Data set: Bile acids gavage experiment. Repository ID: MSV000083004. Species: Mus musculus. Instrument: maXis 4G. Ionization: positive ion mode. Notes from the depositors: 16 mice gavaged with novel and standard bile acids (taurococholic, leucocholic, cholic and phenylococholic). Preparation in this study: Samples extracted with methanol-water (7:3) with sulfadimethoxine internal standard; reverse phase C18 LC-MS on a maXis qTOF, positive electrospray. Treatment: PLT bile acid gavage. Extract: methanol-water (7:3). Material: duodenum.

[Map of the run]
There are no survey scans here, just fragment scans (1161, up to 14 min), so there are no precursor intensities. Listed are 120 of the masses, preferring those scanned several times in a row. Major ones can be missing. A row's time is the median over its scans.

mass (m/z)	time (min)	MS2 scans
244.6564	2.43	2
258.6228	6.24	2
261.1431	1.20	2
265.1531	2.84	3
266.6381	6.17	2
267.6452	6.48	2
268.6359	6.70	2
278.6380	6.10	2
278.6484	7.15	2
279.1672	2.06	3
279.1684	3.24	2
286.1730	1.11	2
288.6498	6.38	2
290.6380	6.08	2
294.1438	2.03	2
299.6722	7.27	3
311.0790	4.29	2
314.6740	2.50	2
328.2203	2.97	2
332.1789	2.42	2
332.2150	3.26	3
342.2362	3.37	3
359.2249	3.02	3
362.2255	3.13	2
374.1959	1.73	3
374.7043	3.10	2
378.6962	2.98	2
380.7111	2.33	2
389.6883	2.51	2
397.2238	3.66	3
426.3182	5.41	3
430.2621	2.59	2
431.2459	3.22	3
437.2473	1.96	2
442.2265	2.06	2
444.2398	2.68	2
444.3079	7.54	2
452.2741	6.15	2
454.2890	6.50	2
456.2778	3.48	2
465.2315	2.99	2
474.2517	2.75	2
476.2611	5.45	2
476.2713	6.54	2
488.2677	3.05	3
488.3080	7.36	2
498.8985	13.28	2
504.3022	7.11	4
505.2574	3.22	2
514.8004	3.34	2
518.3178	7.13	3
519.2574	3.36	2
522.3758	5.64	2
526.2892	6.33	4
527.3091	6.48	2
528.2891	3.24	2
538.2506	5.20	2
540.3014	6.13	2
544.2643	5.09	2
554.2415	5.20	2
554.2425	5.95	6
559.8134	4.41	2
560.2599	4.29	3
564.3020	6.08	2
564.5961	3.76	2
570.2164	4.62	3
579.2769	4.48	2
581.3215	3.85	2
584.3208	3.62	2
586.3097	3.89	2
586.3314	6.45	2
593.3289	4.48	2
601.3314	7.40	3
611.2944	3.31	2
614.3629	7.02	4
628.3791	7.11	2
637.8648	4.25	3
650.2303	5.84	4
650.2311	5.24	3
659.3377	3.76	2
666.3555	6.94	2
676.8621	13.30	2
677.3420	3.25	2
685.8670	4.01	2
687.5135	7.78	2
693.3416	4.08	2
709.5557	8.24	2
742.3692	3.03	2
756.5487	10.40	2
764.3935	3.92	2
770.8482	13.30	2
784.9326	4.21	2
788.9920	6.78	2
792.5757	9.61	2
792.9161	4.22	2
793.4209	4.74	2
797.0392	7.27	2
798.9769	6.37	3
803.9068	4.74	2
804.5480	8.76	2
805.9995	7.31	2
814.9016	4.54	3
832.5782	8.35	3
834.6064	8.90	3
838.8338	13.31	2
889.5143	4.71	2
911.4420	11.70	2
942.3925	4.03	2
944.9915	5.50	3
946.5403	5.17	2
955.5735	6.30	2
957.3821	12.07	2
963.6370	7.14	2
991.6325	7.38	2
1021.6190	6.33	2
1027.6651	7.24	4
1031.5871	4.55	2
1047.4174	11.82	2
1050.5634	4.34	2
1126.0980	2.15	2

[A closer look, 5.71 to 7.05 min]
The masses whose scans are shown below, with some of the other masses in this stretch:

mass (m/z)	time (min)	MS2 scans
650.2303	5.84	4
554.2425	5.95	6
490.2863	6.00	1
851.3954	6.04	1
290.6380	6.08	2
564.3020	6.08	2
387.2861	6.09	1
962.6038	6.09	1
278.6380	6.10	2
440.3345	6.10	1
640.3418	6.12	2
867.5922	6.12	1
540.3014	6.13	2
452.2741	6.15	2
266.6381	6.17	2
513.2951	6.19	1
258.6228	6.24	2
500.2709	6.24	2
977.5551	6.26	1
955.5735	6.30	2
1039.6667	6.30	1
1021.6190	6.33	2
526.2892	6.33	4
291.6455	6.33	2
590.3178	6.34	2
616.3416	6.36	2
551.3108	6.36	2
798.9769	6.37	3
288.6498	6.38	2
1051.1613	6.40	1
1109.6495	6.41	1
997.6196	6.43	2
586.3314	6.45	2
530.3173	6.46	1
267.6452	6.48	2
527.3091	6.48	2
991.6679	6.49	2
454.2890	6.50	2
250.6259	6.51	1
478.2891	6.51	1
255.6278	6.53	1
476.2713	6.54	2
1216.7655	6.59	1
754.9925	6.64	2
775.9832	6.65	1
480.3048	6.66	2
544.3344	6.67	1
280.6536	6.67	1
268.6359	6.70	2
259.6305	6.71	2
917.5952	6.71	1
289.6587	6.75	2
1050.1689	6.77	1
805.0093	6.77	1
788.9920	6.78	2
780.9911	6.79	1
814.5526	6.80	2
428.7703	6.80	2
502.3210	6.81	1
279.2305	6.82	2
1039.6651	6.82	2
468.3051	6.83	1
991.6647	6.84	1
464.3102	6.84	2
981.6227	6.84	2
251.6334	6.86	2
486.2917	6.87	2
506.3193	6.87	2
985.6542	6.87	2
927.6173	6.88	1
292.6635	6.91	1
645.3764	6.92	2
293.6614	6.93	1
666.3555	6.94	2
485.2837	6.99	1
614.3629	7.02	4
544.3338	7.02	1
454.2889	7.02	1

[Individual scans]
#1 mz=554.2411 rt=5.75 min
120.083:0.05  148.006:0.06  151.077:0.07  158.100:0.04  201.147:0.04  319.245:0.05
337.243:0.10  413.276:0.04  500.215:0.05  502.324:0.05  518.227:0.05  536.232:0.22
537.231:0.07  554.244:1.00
Neutral losses: 3 H2O to 500.215.

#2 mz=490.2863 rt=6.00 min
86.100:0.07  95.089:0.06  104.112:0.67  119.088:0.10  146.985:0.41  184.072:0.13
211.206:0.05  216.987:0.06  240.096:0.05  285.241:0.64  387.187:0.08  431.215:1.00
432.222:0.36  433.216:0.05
The ion is C22H46NNaO7P+. This scan alone may not settle the call.

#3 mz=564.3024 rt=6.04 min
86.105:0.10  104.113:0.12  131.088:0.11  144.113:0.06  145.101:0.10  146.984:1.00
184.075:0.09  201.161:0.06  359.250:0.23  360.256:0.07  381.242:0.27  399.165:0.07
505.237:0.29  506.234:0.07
Probably LPC 20:5, C28H48NO7P, as [M+Na]+. Estimated probability 0.76.
Peak assignments: 381.242 C25H33O3+ | 146.984 C4H4O4P+ | 145.101 C11H13+

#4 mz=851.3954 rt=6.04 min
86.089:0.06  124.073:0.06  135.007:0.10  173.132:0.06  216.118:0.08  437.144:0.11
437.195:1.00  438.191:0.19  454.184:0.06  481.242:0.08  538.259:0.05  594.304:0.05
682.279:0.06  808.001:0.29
Best ion formula, uncertain: C48H60NaO12+. Estimated probability 0.79.

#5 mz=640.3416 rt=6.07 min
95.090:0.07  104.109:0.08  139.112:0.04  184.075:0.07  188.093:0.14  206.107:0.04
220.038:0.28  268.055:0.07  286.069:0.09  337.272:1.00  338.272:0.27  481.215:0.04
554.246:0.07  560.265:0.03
The ion is C29H55NO12P+. This scan alone may not settle the call.

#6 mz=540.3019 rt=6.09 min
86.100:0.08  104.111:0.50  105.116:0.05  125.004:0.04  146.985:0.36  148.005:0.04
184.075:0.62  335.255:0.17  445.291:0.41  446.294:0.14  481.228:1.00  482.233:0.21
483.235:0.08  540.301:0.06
Best ion formula, uncertain: C26H48NNaO7P+. This scan alone may not settle the call.

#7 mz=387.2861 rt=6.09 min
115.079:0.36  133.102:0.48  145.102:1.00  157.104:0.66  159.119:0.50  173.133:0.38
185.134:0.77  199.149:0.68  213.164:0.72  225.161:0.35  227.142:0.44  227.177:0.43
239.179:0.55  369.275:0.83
The ion is C25H39O3+. Another ion of the same compound would help confirm this.

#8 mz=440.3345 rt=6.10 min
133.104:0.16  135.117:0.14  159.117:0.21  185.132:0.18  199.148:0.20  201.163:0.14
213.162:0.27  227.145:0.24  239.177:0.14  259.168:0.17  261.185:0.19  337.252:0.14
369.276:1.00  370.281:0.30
The ion is C25H46NO5+. This scan alone may not settle the call.

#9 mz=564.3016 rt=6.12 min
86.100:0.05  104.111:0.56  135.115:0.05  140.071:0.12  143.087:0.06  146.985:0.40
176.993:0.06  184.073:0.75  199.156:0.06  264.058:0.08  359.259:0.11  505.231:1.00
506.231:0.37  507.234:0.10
Tentatively the lipid LPC 20:5 or its isomer PC O-20:5 (C28H48NO7P, [M+Na]+). Estimated probability 0.57.
Peak assignments: 505.231 C25H39NaO7P+ | 359.259 C23H35O3+ | 176.993 C3H7NaO5P+ | 146.985 C4H4O4P+ | 140.071 C7H10NO2+

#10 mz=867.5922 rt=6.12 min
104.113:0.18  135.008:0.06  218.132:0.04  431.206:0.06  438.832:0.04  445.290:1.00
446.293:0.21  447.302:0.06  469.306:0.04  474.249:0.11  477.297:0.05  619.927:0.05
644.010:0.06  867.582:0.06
Best ion formula, uncertain: C50H84NaO10+. Estimated probability 0.54.
Peak assignments: 477.297 C29H42NaO4+ | 445.290 C34H37+ | 431.206 C24H31O7+

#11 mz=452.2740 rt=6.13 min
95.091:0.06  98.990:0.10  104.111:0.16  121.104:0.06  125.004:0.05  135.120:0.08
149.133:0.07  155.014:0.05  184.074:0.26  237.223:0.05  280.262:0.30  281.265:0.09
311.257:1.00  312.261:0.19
The ion is C21H43NO7P+. Estimated probability 0.96. Class: Glycerophospholipids. This scan alone may not settle the call.
Peak assignments: 311.257 C19H35O3+ | 184.074 C5H15NO4P+ | 149.133 C11H17+

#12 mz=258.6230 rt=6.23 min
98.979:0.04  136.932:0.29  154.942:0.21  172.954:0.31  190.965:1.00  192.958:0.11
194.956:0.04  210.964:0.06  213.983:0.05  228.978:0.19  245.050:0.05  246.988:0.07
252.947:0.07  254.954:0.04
Likely inorganic or metal-containing ion. Estimated probability 0.80.

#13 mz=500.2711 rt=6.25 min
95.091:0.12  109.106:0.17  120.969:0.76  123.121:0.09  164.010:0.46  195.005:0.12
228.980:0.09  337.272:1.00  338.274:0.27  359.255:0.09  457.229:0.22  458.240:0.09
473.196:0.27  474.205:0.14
Probably LPE 18:2, C23H44NO7P, as [M+Na]+. Estimated probability 0.87.
Peak assignments: 359.255 C21H36NaO3+ | 337.272 C19H38NaO3+ | 120.969 C2H2O4P+

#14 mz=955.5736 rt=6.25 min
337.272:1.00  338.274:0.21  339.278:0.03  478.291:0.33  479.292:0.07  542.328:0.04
Comes out with scan 13, and together they fit one molecule, C23H44NO7P, as [M+Na]+ there and [2M+H]+ here. So this ion is probably C46H89N2O14P2+.

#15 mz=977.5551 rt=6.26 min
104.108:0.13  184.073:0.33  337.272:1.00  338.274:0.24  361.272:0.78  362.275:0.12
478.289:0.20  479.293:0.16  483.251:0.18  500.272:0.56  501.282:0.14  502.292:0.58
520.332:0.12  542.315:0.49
Elutes with scan 13, and together they fit one molecule, C23H44NO7P, as [M+Na]+ there and [2M+Na]+ here. Tentatively the lipid LPE 18:2 (C23H44NO7P, [2M+Na]+). Another ion of the same compound would help confirm this. Estimated probability 0.64.
Peak assignments: 361.272 C21H38NaO3+ | 337.272 C19H38NaO3+ | 104.108 C5H14NO+

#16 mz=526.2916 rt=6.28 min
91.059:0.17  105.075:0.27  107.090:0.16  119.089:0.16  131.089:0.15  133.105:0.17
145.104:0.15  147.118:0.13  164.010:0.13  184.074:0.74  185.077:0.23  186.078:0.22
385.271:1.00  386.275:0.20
The ion is C27H45NO7P+.

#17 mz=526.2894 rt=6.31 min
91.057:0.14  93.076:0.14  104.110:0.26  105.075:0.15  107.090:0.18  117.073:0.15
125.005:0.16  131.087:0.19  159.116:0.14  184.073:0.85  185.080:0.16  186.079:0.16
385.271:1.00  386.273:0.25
The ion is C27H45NO7P+.

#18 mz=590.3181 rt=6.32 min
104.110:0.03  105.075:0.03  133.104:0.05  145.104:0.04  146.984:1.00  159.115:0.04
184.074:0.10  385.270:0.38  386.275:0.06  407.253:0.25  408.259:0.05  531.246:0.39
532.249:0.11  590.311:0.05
Tentatively the lipid LPC 22:6 (C30H50NO7P, [M+Na]+). This scan alone may not settle the call. Estimated probability 0.69.
Peak assignments: 407.253 C18H41NaO6P+ | 146.984 C4H4O4P+

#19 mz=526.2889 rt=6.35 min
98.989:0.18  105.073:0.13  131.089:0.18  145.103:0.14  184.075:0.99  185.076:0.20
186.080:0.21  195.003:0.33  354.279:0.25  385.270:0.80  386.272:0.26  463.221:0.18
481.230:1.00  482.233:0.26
The ion is C27H45NO7P+. This scan alone may not settle the call.

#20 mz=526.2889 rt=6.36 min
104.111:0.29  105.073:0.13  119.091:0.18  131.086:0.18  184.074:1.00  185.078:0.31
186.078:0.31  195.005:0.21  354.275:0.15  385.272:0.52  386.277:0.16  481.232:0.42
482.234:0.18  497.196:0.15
The ion is C27H45NO7P+. This scan alone may not settle the call.

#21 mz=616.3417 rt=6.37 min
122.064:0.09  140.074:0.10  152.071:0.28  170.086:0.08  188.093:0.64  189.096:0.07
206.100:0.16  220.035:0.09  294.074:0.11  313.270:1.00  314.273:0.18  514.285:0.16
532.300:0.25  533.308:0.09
C27H55NO12P+; most likely C27H54NO12P as [M+H]+. No structure assigned.

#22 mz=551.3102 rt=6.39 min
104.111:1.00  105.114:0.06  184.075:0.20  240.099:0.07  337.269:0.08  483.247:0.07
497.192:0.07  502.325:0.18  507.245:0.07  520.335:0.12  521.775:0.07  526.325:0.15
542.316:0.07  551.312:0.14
Best ion formula, uncertain: C30H48O7P+. Another ion of the same compound would help confirm this. Some main peaks are unassigned, so the spectrum may be mixed.

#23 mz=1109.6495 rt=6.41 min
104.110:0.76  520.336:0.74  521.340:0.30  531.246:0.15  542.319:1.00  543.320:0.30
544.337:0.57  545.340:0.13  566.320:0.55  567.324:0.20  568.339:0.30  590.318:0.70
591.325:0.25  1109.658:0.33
Best ion formula, uncertain: C56H100N2NaO14P2+. This scan alone may not settle the call. Some main peaks are unassigned, so the spectrum may be mixed.

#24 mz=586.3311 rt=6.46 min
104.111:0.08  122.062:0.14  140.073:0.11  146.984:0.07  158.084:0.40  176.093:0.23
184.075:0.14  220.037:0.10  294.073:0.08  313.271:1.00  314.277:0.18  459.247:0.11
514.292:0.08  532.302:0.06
Best ion formula, uncertain: C26H53NO11P+. This scan alone may not settle the call.

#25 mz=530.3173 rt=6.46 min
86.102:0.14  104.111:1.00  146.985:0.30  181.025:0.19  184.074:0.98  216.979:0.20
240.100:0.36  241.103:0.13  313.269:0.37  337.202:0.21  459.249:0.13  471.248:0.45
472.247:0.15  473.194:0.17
The ion is C25H50NNaO7P+. This scan alone may not settle the call. Estimated probability 0.93.
Peak assignments: 471.248 C22H41NaO7P+ | 459.249 C21H41NaO7P+ | 146.985 C4H4O4P+

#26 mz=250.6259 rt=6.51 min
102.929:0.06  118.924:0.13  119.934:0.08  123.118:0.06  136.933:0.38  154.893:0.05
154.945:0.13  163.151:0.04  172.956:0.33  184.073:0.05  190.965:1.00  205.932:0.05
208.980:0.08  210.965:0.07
Likely inorganic or metal-containing ion. Estimated probability 0.80.

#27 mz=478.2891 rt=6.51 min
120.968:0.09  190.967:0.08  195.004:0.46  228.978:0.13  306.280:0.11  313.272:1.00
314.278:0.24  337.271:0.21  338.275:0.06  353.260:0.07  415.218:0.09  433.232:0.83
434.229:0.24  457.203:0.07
The ion is C23H45NO7P+. This scan alone may not settle the call.

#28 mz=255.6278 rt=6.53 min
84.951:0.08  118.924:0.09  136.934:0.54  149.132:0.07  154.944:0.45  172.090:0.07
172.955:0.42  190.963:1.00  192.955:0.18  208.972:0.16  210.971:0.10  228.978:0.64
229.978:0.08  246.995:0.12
Likely inorganic or metal-containing ion. Estimated probability 0.80.

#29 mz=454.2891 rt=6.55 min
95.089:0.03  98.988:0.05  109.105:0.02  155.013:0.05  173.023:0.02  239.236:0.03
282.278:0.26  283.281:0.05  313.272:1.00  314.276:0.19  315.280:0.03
Lipid: LPE 16:0 (C21H44NO7P, [M+H]+).

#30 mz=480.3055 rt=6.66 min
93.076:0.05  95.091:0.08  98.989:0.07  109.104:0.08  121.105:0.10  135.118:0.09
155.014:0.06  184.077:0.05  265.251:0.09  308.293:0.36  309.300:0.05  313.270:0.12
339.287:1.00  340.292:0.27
[M+H]+ of LPE 18:1, C23H46NO7P (rule-based lipid annotation).
Peak assignments: 184.077 C12H10NO+

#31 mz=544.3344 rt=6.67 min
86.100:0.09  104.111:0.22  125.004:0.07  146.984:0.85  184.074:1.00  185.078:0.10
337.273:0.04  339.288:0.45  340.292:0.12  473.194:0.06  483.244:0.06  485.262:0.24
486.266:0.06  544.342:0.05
The ion is C26H52NNaO7P+. Estimated probability 0.95.
Peak assignments: 544.342 C26H52NNaO7P+ (precursor) | 485.262 C23H43NaO7P+ | 339.288 C19H40NaO3+ | 146.984 C4H4O4P+

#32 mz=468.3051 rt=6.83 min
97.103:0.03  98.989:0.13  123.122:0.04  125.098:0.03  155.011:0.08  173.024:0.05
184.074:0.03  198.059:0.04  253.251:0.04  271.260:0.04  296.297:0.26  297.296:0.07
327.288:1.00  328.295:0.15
LPE 17:0, C22H46NO7P, [M+H]+; lysophosphatidylethanolamine by its class-specific fragments.
Peak assignments: 155.011 C3H8O5P+

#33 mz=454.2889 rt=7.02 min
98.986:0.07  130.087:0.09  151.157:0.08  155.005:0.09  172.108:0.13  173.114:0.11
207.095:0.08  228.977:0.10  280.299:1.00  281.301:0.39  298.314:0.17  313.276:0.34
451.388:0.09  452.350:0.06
Lipid: LPE 16:0 (C21H44NO7P, [M+H]+).
Peak assignments: 280.299 C19H38N+ | 130.087 C6H12NO2+

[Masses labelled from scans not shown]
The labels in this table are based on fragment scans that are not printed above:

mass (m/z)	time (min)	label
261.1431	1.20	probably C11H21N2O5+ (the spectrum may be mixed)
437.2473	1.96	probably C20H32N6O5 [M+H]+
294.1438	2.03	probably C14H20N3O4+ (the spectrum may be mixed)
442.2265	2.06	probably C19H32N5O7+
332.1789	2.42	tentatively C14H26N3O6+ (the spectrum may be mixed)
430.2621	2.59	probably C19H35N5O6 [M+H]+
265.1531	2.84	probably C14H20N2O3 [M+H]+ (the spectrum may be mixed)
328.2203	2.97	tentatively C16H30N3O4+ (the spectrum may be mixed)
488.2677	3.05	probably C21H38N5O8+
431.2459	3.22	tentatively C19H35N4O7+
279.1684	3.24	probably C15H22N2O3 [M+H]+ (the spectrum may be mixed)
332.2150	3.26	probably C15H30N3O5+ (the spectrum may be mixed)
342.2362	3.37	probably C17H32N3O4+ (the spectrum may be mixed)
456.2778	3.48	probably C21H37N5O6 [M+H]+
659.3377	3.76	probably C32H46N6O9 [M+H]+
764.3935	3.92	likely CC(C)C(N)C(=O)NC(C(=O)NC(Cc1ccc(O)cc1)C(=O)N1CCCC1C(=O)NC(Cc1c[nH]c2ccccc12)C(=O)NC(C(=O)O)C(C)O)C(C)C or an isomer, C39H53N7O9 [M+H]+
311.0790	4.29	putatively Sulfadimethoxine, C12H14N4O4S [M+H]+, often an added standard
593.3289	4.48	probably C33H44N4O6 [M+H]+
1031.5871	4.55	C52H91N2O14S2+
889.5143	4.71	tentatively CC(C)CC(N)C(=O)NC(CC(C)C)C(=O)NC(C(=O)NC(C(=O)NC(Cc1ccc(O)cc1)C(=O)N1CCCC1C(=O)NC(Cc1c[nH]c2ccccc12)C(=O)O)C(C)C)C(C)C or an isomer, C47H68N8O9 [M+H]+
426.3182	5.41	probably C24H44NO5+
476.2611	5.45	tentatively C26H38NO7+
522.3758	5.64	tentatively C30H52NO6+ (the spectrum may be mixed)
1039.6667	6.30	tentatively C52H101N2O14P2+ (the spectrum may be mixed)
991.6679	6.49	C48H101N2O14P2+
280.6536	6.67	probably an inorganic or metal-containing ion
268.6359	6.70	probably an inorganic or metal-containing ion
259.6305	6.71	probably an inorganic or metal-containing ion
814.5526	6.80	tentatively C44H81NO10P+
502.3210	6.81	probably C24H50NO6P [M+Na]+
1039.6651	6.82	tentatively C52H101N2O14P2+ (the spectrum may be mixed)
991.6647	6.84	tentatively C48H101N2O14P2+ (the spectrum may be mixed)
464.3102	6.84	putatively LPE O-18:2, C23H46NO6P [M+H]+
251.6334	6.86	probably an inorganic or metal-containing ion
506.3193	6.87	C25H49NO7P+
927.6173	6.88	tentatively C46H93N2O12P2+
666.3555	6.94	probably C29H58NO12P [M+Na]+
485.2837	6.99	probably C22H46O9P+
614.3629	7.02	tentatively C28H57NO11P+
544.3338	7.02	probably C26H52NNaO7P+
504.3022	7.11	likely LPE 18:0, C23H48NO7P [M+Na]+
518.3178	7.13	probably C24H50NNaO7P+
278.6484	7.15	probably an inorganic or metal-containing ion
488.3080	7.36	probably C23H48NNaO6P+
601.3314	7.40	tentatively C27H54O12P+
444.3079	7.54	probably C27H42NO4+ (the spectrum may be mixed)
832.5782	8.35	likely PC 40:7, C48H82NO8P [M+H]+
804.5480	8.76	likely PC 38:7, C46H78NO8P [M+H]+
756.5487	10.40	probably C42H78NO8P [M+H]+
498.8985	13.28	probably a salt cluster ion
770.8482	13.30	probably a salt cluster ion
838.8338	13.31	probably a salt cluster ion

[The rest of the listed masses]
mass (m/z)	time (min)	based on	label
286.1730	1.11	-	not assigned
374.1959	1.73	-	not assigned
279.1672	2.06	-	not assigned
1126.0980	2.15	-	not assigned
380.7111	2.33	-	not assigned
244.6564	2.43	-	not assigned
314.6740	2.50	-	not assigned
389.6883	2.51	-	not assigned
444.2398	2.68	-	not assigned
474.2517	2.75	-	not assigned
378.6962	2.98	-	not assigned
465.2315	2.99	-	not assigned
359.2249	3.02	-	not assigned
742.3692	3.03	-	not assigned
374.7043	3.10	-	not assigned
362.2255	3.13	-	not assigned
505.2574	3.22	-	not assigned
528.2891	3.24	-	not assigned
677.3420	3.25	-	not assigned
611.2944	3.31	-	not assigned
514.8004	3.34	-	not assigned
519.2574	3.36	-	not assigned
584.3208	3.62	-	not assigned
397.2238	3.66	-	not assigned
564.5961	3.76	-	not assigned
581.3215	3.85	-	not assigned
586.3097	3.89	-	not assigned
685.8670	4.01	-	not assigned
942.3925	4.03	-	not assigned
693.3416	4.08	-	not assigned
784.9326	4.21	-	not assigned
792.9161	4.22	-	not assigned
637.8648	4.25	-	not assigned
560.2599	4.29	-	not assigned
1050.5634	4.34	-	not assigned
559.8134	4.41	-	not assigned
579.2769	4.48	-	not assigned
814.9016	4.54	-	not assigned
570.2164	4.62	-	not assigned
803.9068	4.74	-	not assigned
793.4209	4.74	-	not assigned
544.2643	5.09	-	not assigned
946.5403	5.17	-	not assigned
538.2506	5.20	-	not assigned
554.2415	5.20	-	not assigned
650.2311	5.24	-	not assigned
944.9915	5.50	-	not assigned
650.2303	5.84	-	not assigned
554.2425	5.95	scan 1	not assigned
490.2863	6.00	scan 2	probably C22H46NNaO7P+
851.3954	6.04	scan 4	tentatively C48H60NaO12+
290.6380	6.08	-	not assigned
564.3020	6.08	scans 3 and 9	likely LPC 20:5, C28H48NO7P [M+Na]+
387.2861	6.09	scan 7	probably C25H39O3+
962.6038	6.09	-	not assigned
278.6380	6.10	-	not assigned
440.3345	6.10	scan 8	probably C25H46NO5+
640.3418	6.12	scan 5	probably C29H55NO12P+
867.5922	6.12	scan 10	tentatively C50H84NaO10+
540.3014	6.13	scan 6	tentatively C26H48NNaO7P+
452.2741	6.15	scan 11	probably C21H43NO7P+
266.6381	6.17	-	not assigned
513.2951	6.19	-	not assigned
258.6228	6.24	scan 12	probably an inorganic or metal-containing ion
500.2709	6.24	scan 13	likely LPE 18:2, C23H44NO7P [M+Na]+
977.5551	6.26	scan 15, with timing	probably [2M+Na]+ of the molecule that gives 500.2709 (likely LPE 18:2)
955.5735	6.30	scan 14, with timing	probably [2M+H]+ of the molecule that gives 500.2709 (likely LPE 18:2)
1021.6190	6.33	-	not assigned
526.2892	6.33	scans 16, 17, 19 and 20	probably C27H45NO7P+
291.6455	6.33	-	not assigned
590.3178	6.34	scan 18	tentatively LPC 22:6, C30H50NO7P [M+Na]+
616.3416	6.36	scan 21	probably C27H54NO12P [M+H]+
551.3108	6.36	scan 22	tentatively C30H48O7P+ (the spectrum may be mixed)
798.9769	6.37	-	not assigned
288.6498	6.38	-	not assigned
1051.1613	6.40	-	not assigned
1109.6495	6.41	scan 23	tentatively C56H100N2NaO14P2+ (the spectrum may be mixed)
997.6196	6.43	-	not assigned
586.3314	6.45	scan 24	tentatively C26H53NO11P+
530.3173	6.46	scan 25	probably C25H50NNaO7P+
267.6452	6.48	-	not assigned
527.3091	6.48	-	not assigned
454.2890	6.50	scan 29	LPE 16:0, C21H44NO7P [M+H]+
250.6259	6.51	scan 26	probably an inorganic or metal-containing ion
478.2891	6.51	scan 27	probably C23H45NO7P+
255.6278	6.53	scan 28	probably an inorganic or metal-containing ion
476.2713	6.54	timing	probably [M+Na]+ of the molecule that gives 454.2890 (LPE 16:0)
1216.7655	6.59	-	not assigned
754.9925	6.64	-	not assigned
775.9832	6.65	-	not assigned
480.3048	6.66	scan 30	LPE 18:1, C23H46NO7P [M+H]+
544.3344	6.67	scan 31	C26H52NNaO7P+
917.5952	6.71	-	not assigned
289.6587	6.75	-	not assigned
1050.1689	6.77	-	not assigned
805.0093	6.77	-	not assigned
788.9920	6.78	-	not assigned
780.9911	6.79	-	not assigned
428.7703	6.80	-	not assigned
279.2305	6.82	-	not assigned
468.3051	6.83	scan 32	LPE 17:0, C22H46NO7P [M+H]+
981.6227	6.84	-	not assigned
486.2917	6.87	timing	probably [M+Na]+ of the molecule that gives 464.3102 (putatively LPE O-18:2)
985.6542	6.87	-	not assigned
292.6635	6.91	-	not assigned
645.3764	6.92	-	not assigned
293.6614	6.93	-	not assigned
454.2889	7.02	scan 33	LPE 16:0, C21H44NO7P [M+H]+
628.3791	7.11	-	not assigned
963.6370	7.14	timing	probably [2M+H]+ of the molecule that gives 504.3022 (likely LPE 18:0)
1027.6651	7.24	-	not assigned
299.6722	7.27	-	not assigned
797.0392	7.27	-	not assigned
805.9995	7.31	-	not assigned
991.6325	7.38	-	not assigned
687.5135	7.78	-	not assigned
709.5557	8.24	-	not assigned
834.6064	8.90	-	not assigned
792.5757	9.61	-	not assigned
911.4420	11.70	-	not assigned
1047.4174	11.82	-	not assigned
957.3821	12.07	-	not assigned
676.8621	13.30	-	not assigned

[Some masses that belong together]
- At 6.24 min, 3 masses probably come from one molecule, likely LPE 18:2 (C23H44NO7P): 500.2709 [M+Na]+, 955.5735 [2M+H]+ and 977.5551 [2M+Na]+.
- At 6.50 min, 2 masses probably come from one molecule, LPE 16:0 (C21H44NO7P): 454.2890 [M+H]+ and 476.2713 [M+Na]+.
- At 6.84 min, 2 masses probably come from one molecule, putatively LPE O-18:2 (C23H46NO6P): 464.3102 [M+H]+ and 486.2917 [M+Na]+.
- At 7.11 min, 2 masses probably come from one molecule, likely LPE 18:0 (C23H48NO7P): 504.3022 [M+Na]+ and 963.6370 [2M+H]+.